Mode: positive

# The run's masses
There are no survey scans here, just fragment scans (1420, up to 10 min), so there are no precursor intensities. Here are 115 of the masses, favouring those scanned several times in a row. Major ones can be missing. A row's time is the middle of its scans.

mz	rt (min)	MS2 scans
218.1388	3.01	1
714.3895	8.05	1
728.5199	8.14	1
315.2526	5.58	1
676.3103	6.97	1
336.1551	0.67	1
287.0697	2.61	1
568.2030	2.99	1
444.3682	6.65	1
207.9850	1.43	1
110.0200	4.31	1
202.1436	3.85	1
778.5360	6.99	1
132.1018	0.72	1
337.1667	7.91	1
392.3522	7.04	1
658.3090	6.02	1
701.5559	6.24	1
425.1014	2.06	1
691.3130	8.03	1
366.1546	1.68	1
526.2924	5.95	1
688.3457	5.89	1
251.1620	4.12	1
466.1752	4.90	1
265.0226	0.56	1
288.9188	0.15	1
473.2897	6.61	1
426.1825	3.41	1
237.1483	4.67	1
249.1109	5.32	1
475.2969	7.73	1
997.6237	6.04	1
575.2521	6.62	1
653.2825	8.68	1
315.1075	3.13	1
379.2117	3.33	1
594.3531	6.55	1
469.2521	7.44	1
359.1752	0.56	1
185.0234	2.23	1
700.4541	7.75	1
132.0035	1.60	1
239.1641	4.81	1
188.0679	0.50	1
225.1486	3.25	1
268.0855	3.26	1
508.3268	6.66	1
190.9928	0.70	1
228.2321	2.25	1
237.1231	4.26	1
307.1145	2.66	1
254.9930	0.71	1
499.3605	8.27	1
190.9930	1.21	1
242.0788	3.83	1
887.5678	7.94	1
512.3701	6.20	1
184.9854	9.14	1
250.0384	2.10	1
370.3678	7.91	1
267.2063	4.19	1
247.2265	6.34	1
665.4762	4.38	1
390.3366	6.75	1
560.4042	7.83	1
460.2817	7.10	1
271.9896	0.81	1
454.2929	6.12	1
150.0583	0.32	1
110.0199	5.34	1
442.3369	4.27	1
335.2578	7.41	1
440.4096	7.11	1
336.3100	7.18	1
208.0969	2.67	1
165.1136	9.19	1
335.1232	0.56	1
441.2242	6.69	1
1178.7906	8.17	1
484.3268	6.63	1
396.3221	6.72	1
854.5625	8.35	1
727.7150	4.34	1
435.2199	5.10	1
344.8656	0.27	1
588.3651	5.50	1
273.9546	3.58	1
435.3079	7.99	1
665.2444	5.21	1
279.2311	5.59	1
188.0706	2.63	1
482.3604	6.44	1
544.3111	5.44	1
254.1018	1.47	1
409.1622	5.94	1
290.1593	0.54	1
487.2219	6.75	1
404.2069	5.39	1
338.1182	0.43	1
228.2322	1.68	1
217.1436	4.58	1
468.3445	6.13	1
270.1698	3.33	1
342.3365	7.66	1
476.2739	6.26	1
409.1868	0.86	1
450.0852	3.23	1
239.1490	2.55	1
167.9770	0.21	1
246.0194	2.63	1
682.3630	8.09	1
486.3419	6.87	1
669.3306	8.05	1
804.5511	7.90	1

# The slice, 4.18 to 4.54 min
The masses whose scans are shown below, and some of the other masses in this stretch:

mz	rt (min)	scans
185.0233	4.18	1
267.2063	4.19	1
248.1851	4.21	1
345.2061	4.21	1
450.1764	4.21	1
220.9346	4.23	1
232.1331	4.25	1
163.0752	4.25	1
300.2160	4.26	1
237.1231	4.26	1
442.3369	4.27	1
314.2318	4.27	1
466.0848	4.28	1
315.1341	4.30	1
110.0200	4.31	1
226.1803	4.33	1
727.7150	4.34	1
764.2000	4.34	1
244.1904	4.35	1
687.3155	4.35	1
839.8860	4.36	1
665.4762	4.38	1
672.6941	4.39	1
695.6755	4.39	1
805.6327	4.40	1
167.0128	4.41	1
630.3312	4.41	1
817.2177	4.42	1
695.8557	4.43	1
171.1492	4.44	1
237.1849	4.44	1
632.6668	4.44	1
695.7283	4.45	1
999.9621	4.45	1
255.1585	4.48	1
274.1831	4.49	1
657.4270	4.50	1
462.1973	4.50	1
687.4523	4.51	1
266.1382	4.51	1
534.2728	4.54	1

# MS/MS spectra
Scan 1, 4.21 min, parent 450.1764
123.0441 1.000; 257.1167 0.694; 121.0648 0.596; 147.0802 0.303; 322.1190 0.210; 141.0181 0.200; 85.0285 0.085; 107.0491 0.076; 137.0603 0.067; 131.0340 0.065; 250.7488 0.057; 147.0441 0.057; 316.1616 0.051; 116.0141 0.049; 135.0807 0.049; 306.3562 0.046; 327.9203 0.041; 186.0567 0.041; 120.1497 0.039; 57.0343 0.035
Likely formula C22H24O9 ([M+NH4]+, ion C22H28NO9+). Confidence 0.96.
Peaks: 322.1190: C20H18O4+•; 257.1167: C16H17O3+ (C6H11NO6 lost); 147.0802: C10H11O+; 147.0441: C9H7O2+; 141.0181: C6H5O4+; 137.0603: C8H9O2+; 135.0807: C9H11O+; 131.0340: C5H7O4+; 123.0441: C7H7O2+; 121.0648: C8H9O+; 107.0491: C7H7O+; 85.0285: C4H5O2+

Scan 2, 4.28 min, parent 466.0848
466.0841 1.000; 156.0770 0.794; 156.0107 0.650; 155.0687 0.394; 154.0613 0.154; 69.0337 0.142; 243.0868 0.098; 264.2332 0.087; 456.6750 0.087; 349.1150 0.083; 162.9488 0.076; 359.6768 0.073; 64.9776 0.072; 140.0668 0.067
[M+H]+ of C18H19N5O6S2, probably COc1cc(NS(=O)(=O)c2ccc(NS(=O)(=O)c3ccc(N)cc3)cc2)nc(OC)n1. Confidence 0.72. Likely class: Benzene and substituted derivatives.
Chance of each structure for C18H19N5O6S2 [M+H]+: COc1cc(NS(=O)(=O)c2ccc(NS(=O)(=O)c3ccc(N)cc3)cc2)nc(OC)n1: 0.72; other: 0.28
Peaks: 466.0841: C18H20N5O6S2+ precursor; 349.1150: C15H17N4O6+ (C3H3NS2 lost); 156.0770: C6H10N3O2+; 156.0107: C6H6NO2S+; 155.0687: C6H9N3O2+•; 154.0613: C6H8N3O2+; 69.0337: C4H5O+

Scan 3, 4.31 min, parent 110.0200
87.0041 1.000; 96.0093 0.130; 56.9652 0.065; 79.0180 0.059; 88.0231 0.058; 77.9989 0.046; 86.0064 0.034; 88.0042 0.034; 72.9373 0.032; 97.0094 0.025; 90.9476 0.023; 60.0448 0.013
Likely inorganic or metal-containing ion. A better scan would help confirm this. Confidence 0.90.

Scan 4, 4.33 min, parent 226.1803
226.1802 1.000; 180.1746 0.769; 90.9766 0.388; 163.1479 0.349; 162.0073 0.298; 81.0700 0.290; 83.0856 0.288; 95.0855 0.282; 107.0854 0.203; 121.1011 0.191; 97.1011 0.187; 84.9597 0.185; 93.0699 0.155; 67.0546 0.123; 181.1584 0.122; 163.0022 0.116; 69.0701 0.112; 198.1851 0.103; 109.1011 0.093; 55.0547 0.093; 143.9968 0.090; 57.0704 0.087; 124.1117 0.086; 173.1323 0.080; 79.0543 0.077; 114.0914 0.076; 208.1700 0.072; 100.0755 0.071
Best ion formula, uncertain: C13H24NO2+. Confidence 0.88.
Peaks: 226.1802: C13H24NO2+ precursor; 208.1700: C13H22NO+ (H2O lost); 198.1851: C12H24NO+ (CO lost); 181.1584: C12H21O+ (CH3NO lost); 180.1746: C12H22N+ (CH2O2 lost); 173.1323: C13H17+ (2 H2O + NH3 lost); 163.1479: C12H19+ (CH5NO2 lost); 124.1117: C8H14N+ (C5H10O2 lost); 121.1011: C9H13+ (C4H11NO2 lost); 114.0914: C6H12NO+ (C7H12O lost); 109.1011: C8H13+ (C5H11NO2 lost); 107.0854: C8H11+ (C5H13NO2 lost); 100.0755: C5H10NO+ (C8H14O lost); 97.1011: C7H13+ (C6H11NO2 lost); 95.0855: C7H11+ (C6H13NO2 lost); 93.0699: C7H9+ (C6H15NO2 lost); 83.0856: C6H11+ (C7H13NO2 lost); 81.0700: C6H9+ (C7H15NO2 lost); 79.0543: C6H7+ (C7H17NO2 lost); 69.0701: C5H9+ (C8H15NO2 lost); 67.0546: C5H7+ (C8H17NO2 lost); 57.0704: C4H9+ (C9H15NO2 lost); 55.0547: C4H7+ (C9H17NO2 lost)

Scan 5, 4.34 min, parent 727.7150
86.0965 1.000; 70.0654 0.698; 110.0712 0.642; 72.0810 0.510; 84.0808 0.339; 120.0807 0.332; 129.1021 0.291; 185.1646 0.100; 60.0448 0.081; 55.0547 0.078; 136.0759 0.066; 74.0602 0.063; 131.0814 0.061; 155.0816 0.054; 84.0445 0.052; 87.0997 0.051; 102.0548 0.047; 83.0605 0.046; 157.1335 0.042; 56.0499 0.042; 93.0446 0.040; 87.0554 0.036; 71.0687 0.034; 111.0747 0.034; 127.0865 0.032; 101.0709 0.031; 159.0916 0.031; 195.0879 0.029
Small ions: 155.0816 C7H11N2O2+, 136.0759 C8H10NO+, 131.0814 C5H11N2O2+, 129.1021 C6H13N2O+, 120.0807 C8H10N+, 110.0712 C5H8N3+, 86.0965 C5H12N+, 84.0808 C5H10N+, 84.0445 C4H6NO+, 74.0602 C3H8NO+, 72.0810 C4H10N+, 70.0654 C4H8N+, 60.0448 C2H6NO+, 55.0547 C4H7+. Often a marker: 120.0807 (phenylalanine immonium), 110.0712 (histidine immonium), 86.0965 (leucine or isoleucine immonium); isomers are possible. No formula scored well. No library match.

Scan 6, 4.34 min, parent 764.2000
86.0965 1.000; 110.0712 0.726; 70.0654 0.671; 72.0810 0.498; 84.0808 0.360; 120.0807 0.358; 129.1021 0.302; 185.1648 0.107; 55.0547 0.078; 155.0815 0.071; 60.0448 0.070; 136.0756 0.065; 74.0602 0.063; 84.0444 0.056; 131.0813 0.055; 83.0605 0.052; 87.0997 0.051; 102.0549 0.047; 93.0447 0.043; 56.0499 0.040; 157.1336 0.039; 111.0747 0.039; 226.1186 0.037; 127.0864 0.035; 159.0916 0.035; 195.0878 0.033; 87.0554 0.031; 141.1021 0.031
Small ions: 155.0815 C7H11N2O2+, 136.0756 C8H10NO+, 131.0813 C5H11N2O2+, 129.1021 C6H13N2O+, 120.0807 C8H10N+, 110.0712 C5H8N3+, 86.0965 C5H12N+, 84.0808 C5H10N+, 84.0444 C4H6NO+, 83.0605 C4H7N2+, 74.0602 C3H8NO+, 72.0810 C4H10N+, 70.0654 C4H8N+, 60.0448 C2H6NO+, 55.0547 C4H7+. Often a marker: 120.0807 (phenylalanine immonium), 110.0712 (histidine immonium), 86.0965 (leucine or isoleucine immonium); isomers are possible. No formula scored well. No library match.

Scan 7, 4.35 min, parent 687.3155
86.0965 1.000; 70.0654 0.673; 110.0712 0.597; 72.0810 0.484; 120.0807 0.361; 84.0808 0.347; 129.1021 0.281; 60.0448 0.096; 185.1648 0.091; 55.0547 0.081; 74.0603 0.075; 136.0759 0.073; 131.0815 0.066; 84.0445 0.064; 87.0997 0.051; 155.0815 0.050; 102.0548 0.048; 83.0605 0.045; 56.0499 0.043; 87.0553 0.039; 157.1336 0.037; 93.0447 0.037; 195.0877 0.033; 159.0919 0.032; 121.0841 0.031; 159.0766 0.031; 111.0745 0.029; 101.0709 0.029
Small ions: 155.0815 C7H11N2O2+, 136.0759 C8H10NO+, 131.0815 C5H11N2O2+, 129.1021 C6H13N2O+, 120.0807 C8H10N+, 110.0712 C5H8N3+, 86.0965 C5H12N+, 84.0808 C5H10N+, 84.0445 C4H6NO+, 74.0603 C3H8NO+, 72.0810 C4H10N+, 70.0654 C4H8N+, 60.0448 C2H6NO+, 55.0547 C4H7+. Often a marker: 120.0807 (phenylalanine immonium), 110.0712 (histidine immonium), 86.0965 (leucine or isoleucine immonium); isomers are possible. No formula scored well. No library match.

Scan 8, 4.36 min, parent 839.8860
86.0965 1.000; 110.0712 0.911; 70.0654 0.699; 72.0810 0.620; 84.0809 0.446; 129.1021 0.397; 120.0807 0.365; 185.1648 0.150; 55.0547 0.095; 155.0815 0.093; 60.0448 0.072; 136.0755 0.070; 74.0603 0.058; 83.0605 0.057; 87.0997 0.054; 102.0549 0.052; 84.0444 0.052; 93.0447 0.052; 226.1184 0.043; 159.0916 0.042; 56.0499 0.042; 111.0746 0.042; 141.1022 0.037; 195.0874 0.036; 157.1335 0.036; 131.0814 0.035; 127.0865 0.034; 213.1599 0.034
Small ions: 155.0815 C7H11N2O2+, 136.0755 C8H10NO+, 129.1021 C6H13N2O+, 120.0807 C8H10N+, 110.0712 C5H8N3+, 102.0549 C4H8NO2+, 93.0447 C5H5N2+, 86.0965 C5H12N+, 84.0809 C5H10N+, 84.0444 C4H6NO+, 83.0605 C4H7N2+, 74.0603 C3H8NO+, 72.0810 C4H10N+, 70.0654 C4H8N+, 60.0448 C2H6NO+, 55.0547 C4H7+. Often a marker: 120.0807 (phenylalanine immonium), 110.0712 (histidine immonium), 86.0965 (leucine or isoleucine immonium); isomers are possible. No formula scored well. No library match.

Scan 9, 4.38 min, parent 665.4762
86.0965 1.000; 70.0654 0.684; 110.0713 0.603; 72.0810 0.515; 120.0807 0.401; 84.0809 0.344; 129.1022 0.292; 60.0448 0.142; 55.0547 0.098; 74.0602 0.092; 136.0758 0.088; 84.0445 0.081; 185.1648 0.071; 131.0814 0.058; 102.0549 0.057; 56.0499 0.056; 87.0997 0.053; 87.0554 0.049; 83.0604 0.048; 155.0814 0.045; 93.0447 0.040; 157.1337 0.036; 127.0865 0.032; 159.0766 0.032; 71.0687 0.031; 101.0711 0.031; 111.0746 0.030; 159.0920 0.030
Small ions: 136.0758 C8H10NO+, 131.0814 C5H11N2O2+, 129.1022 C6H13N2O+, 120.0807 C8H10N+, 110.0713 C5H8N3+, 102.0549 C4H8NO2+, 86.0965 C5H12N+, 84.0809 C5H10N+, 84.0445 C4H6NO+, 74.0602 C3H8NO+, 72.0810 C4H10N+, 70.0654 C4H8N+, 60.0448 C2H6NO+, 56.0499 C3H6N+, 55.0547 C4H7+. Often a marker: 120.0807 (phenylalanine immonium), 110.0713 (histidine immonium), 86.0965 (leucine or isoleucine immonium); isomers are possible. No formula scored well. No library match.

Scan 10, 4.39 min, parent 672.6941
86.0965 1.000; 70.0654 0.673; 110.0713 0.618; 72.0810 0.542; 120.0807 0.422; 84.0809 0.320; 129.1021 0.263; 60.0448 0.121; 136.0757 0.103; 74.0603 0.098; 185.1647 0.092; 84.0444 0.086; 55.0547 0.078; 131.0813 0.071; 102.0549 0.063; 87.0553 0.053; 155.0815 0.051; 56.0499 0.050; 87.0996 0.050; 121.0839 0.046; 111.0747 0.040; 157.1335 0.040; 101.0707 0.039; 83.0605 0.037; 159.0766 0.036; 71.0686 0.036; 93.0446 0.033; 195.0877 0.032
Small ions: 155.0815 C7H11N2O2+, 136.0757 C8H10NO+, 131.0813 C5H11N2O2+, 129.1021 C6H13N2O+, 120.0807 C8H10N+, 110.0713 C5H8N3+, 102.0549 C4H8NO2+, 87.0553 C3H7N2O+, 86.0965 C5H12N+, 84.0809 C5H10N+, 84.0444 C4H6NO+, 74.0603 C3H8NO+, 72.0810 C4H10N+, 70.0654 C4H8N+, 60.0448 C2H6NO+, 56.0499 C3H6N+, 55.0547 C4H7+. Often a marker: 120.0807 (phenylalanine immonium), 110.0713 (histidine immonium), 86.0965 (leucine or isoleucine immonium); isomers are possible. No formula scored well. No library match.

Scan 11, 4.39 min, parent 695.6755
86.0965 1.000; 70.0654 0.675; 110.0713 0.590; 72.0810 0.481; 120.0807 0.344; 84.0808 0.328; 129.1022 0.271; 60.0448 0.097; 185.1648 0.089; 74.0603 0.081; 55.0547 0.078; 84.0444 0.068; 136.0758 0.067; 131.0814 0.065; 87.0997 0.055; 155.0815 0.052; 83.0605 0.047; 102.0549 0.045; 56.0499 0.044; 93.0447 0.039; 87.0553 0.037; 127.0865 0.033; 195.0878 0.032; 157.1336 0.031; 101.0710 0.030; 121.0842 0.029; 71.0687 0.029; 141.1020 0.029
Small ions: 155.0815 C7H11N2O2+, 136.0758 C8H10NO+, 131.0814 C5H11N2O2+, 129.1022 C6H13N2O+, 120.0807 C8H10N+, 110.0713 C5H8N3+, 86.0965 C5H12N+, 84.0808 C5H10N+, 84.0444 C4H6NO+, 74.0603 C3H8NO+, 72.0810 C4H10N+, 70.0654 C4H8N+, 60.0448 C2H6NO+, 55.0547 C4H7+. Often a marker: 120.0807 (phenylalanine immonium), 110.0713 (histidine immonium), 86.0965 (leucine or isoleucine immonium); isomers are possible. No formula scored well. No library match.

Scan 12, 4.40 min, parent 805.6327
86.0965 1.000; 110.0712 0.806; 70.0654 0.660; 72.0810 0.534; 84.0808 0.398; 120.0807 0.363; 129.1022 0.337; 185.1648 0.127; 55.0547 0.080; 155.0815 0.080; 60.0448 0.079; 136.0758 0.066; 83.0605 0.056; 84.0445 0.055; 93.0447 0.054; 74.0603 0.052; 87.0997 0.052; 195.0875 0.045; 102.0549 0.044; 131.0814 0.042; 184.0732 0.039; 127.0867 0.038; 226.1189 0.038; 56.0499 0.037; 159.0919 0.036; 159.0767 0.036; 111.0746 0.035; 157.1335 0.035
Small ions: 155.0815 C7H11N2O2+, 136.0758 C8H10NO+, 129.1022 C6H13N2O+, 120.0807 C8H10N+, 110.0712 C5H8N3+, 93.0447 C5H5N2+, 86.0965 C5H12N+, 84.0808 C5H10N+, 84.0445 C4H6NO+, 83.0605 C4H7N2+, 74.0603 C3H8NO+, 72.0810 C4H10N+, 70.0654 C4H8N+, 60.0448 C2H6NO+, 55.0547 C4H7+. Often a marker: 120.0807 (phenylalanine immonium), 110.0712 (histidine immonium), 84.0808 (lysine or pipecolate immonium); isomers are possible. No formula scored well. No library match.

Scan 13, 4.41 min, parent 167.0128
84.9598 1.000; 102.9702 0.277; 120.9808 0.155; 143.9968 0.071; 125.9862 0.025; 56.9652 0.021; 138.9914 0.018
Likely inorganic or metal-containing ion. Confidence 0.80.

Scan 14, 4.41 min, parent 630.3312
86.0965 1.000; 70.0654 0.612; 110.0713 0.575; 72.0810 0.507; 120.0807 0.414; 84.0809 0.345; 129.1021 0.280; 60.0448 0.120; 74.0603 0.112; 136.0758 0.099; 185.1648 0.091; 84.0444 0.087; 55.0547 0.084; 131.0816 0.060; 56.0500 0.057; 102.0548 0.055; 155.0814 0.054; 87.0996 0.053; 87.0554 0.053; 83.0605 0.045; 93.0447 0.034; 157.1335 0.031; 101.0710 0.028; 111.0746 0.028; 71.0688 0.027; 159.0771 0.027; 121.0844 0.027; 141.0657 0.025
Small ions: 155.0814 C7H11N2O2+, 136.0758 C8H10NO+, 131.0816 C5H11N2O2+, 129.1021 C6H13N2O+, 120.0807 C8H10N+, 110.0713 C5H8N3+, 102.0548 C4H8NO2+, 87.0554 C3H7N2O+, 86.0965 C5H12N+, 84.0809 C5H10N+, 84.0444 C4H6NO+, 74.0603 C3H8NO+, 72.0810 C4H10N+, 70.0654 C4H8N+, 60.0448 C2H6NO+, 56.0500 C3H6N+, 55.0547 C4H7+. Often a marker: 120.0807 (phenylalanine immonium), 110.0713 (histidine immonium), 86.0965 (leucine or isoleucine immonium); isomers are possible. No formula scored well. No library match.

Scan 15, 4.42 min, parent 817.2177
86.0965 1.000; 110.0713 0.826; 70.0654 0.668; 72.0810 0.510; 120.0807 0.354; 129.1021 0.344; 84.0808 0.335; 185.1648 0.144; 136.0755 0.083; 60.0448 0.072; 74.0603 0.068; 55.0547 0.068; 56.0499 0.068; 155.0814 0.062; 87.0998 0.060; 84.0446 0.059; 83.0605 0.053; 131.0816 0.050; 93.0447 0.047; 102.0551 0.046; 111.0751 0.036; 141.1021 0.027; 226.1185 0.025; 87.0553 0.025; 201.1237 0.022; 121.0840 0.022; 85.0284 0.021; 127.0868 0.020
Small ions: 155.0814 C7H11N2O2+, 136.0755 C8H10NO+, 131.0816 C5H11N2O2+, 129.1021 C6H13N2O+, 120.0807 C8H10N+, 110.0713 C5H8N3+, 86.0965 C5H12N+, 84.0808 C5H10N+, 84.0446 C4H6NO+, 83.0605 C4H7N2+, 74.0603 C3H8NO+, 72.0810 C4H10N+, 70.0654 C4H8N+, 60.0448 C2H6NO+, 56.0499 C3H6N+, 55.0547 C4H7+. Often a marker: 120.0807 (phenylalanine immonium), 110.0713 (histidine immonium), 86.0965 (leucine or isoleucine immonium); isomers are possible. No formula scored well. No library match.

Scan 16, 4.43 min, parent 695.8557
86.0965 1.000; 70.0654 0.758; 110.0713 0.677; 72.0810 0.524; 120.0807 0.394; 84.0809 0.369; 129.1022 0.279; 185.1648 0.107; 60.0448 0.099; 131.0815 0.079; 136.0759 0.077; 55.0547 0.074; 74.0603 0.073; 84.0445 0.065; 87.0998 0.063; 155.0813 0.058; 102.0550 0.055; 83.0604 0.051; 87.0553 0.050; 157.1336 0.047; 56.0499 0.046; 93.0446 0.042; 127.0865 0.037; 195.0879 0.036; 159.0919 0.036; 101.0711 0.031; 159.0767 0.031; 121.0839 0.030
Small ions: 155.0813 C7H11N2O2+, 136.0759 C8H10NO+, 131.0815 C5H11N2O2+, 129.1022 C6H13N2O+, 120.0807 C8H10N+, 110.0713 C5H8N3+, 102.0550 C4H8NO2+, 86.0965 C5H12N+, 84.0809 C5H10N+, 84.0445 C4H6NO+, 83.0604 C4H7N2+, 74.0603 C3H8NO+, 72.0810 C4H10N+, 70.0654 C4H8N+, 60.0448 C2H6NO+, 55.0547 C4H7+. Often a marker: 120.0807 (phenylalanine immonium), 110.0713 (histidine immonium), 86.0965 (leucine or isoleucine immonium); isomers are possible. No formula scored well. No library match.

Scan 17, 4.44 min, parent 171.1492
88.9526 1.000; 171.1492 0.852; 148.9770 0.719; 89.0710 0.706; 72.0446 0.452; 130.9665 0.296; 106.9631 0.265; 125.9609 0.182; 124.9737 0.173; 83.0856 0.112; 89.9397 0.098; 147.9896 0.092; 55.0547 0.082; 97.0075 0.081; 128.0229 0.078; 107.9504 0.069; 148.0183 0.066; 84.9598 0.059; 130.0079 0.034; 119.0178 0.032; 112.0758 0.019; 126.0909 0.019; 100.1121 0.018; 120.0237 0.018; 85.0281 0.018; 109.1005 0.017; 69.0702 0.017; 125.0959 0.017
Likely formula C9H18N2O ([M+H]+, ion C9H19N2O+). Much of the strong signal is not assigned to this ion.

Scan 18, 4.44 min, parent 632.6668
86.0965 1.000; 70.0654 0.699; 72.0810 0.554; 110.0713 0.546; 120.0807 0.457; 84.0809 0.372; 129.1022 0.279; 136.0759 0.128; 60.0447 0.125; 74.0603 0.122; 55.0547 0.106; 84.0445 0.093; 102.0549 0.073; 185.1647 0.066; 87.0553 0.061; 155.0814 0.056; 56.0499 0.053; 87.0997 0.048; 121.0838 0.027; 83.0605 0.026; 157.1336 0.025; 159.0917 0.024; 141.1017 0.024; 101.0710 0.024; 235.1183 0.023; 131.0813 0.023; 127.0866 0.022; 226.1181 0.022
Small ions: 155.0814 C7H11N2O2+, 136.0759 C8H10NO+, 129.1022 C6H13N2O+, 120.0807 C8H10N+, 110.0713 C5H8N3+, 102.0549 C4H8NO2+, 87.0553 C3H7N2O+, 86.0965 C5H12N+, 84.0809 C5H10N+, 84.0445 C4H6NO+, 74.0603 C3H8NO+, 72.0810 C4H10N+, 70.0654 C4H8N+, 60.0447 C2H6NO+, 56.0499 C3H6N+, 55.0547 C4H7+. Often a marker: 120.0807 (phenylalanine immonium), 110.0713 (histidine immonium), 86.0965 (leucine or isoleucine immonium); isomers are possible. No formula scored well. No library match.

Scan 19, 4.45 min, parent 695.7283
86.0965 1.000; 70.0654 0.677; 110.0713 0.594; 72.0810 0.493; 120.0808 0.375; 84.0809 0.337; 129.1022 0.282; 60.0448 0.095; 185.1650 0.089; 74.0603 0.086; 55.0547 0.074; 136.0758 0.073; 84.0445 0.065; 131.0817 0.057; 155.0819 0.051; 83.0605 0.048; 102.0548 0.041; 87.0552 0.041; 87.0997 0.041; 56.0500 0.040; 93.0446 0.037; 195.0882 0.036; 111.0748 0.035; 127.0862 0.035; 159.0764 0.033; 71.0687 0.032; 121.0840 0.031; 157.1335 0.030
Small ions: 155.0819 C7H11N2O2+, 136.0758 C8H10NO+, 131.0817 C5H11N2O2+, 129.1022 C6H13N2O+, 120.0808 C8H10N+, 110.0713 C5H8N3+, 86.0965 C5H12N+, 84.0809 C5H10N+, 84.0445 C4H6NO+, 74.0603 C3H8NO+, 72.0810 C4H10N+, 70.0654 C4H8N+, 60.0448 C2H6NO+, 55.0547 C4H7+. Often a marker: 120.0808 (phenylalanine immonium), 110.0713 (histidine immonium), 86.0965 (leucine or isoleucine immonium); isomers are possible. No formula scored well. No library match.

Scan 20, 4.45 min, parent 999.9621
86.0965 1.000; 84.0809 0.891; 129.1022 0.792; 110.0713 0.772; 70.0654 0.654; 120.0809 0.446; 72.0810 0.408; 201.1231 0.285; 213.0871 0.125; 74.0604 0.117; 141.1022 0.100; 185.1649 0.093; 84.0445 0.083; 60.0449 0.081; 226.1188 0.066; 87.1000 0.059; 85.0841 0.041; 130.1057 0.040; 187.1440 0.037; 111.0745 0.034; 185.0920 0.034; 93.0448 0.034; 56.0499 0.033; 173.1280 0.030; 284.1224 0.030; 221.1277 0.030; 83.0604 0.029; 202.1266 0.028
Small ions: 141.1022 C7H13N2O+, 129.1022 C6H13N2O+, 120.0809 C8H10N+, 110.0713 C5H8N3+, 86.0965 C5H12N+, 84.0809 C5H10N+, 84.0445 C4H6NO+, 74.0604 C3H8NO+, 72.0810 C4H10N+, 70.0654 C4H8N+, 60.0449 C2H6NO+. Often a marker: 120.0809 (phenylalanine immonium), 110.0713 (histidine immonium), 86.0965 (leucine or isoleucine immonium); isomers are possible. No formula scored well. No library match.

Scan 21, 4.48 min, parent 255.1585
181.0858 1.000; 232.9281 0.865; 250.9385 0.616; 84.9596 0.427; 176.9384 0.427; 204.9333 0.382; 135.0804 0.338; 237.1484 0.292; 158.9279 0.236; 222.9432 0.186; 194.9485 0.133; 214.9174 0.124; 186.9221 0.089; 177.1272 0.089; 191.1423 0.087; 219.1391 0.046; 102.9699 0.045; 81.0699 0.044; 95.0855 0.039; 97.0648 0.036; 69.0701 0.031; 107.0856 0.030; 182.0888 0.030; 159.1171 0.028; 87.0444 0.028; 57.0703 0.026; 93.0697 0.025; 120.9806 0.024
Likely formula C14H22O4 ([M+H]+, ion C14H23O4+). Much of the strong signal is not assigned to this ion.

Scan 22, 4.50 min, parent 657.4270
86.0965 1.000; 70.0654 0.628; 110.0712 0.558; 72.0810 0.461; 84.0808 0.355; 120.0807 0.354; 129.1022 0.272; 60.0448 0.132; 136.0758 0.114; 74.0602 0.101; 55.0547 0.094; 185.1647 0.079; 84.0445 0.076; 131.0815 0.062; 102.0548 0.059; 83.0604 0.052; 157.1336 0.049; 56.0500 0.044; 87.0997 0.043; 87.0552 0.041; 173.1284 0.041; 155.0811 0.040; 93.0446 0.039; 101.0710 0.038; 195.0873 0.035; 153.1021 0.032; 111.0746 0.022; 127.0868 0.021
Small ions: 136.0758 C8H10NO+, 131.0815 C5H11N2O2+, 129.1022 C6H13N2O+, 120.0807 C8H10N+, 110.0712 C5H8N3+, 102.0548 C4H8NO2+, 86.0965 C5H12N+, 84.0808 C5H10N+, 84.0445 C4H6NO+, 83.0604 C4H7N2+, 74.0602 C3H8NO+, 72.0810 C4H10N+, 70.0654 C4H8N+, 60.0448 C2H6NO+, 55.0547 C4H7+. Often a marker: 120.0807 (phenylalanine immonium), 110.0712 (histidine immonium), 86.0965 (leucine or isoleucine immonium); isomers are possible. No formula scored well. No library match.

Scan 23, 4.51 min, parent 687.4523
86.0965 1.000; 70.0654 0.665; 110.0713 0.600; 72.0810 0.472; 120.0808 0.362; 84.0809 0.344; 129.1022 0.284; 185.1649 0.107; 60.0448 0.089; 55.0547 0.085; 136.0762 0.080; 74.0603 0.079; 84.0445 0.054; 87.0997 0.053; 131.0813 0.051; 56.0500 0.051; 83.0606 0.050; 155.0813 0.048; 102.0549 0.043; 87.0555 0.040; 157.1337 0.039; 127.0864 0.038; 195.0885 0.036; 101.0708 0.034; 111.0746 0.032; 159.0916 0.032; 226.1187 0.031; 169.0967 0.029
Small ions: 136.0762 C8H10NO+, 131.0813 C5H11N2O2+, 129.1022 C6H13N2O+, 120.0808 C8H10N+, 110.0713 C5H8N3+, 86.0965 C5H12N+, 84.0809 C5H10N+, 84.0445 C4H6NO+, 74.0603 C3H8NO+, 72.0810 C4H10N+, 70.0654 C4H8N+, 60.0448 C2H6NO+, 56.0500 C3H6N+, 55.0547 C4H7+. Often a marker: 120.0808 (phenylalanine immonium), 110.0713 (histidine immonium), 86.0965 (leucine or isoleucine immonium); isomers are possible. Ranked ion formulas (unconfirmed): C34H63N4O10+ 0.32. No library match.

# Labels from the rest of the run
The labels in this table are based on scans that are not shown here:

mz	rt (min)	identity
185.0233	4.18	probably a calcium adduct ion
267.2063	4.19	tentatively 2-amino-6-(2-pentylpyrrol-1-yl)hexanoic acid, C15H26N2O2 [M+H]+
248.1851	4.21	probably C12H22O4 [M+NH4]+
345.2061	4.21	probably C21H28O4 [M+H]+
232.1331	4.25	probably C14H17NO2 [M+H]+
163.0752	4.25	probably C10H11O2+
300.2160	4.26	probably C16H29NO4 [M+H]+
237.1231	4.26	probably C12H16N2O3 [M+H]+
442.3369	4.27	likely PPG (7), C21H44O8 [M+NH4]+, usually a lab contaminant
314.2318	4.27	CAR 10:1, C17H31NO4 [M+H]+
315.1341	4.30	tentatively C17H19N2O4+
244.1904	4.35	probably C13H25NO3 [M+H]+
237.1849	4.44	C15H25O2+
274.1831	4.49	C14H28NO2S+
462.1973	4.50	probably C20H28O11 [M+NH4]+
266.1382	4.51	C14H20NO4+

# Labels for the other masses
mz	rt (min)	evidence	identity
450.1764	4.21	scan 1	probably C22H24O9 [M+NH4]+
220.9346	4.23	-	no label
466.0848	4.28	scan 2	likely COc1cc(NS(=O)(=O)c2ccc(NS(=O)(=O)c3ccc(N)cc3)cc2)nc(OC)n1, C18H19N5O6S2 [M+H]+, often an added standard
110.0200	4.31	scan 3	probably an inorganic or metal-containing ion
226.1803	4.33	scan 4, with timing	probably [M+H-H2O]+ of the molecule that gives 244.1904 (C13H25NO3)
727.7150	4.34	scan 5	no label
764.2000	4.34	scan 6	no label
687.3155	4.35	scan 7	no label
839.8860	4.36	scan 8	no label
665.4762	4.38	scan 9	no label
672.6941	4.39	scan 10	no label
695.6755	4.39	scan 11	no label
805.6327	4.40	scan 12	no label
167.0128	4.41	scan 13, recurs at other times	probably an inorganic or metal-containing ion (perhaps background, or a peak's tail)
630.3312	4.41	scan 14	no label
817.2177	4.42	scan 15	no label
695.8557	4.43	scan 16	no label
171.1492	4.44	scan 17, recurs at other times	probably C9H18N2O [M+H]+ (the spectrum may be mixed) (perhaps background, or a peak's tail)
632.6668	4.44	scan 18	no label
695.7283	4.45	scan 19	no label
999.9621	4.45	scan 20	no label
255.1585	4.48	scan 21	probably C14H22O4 [M+H]+ (the spectrum may be mixed)
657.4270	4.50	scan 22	no label
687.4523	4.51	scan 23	no label
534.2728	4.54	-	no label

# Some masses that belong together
- At 4.35 min, 2 masses probably come from one molecule, C13H25NO3: 244.1904 [M+H]+ and 226.1803 [M+H-H2O]+.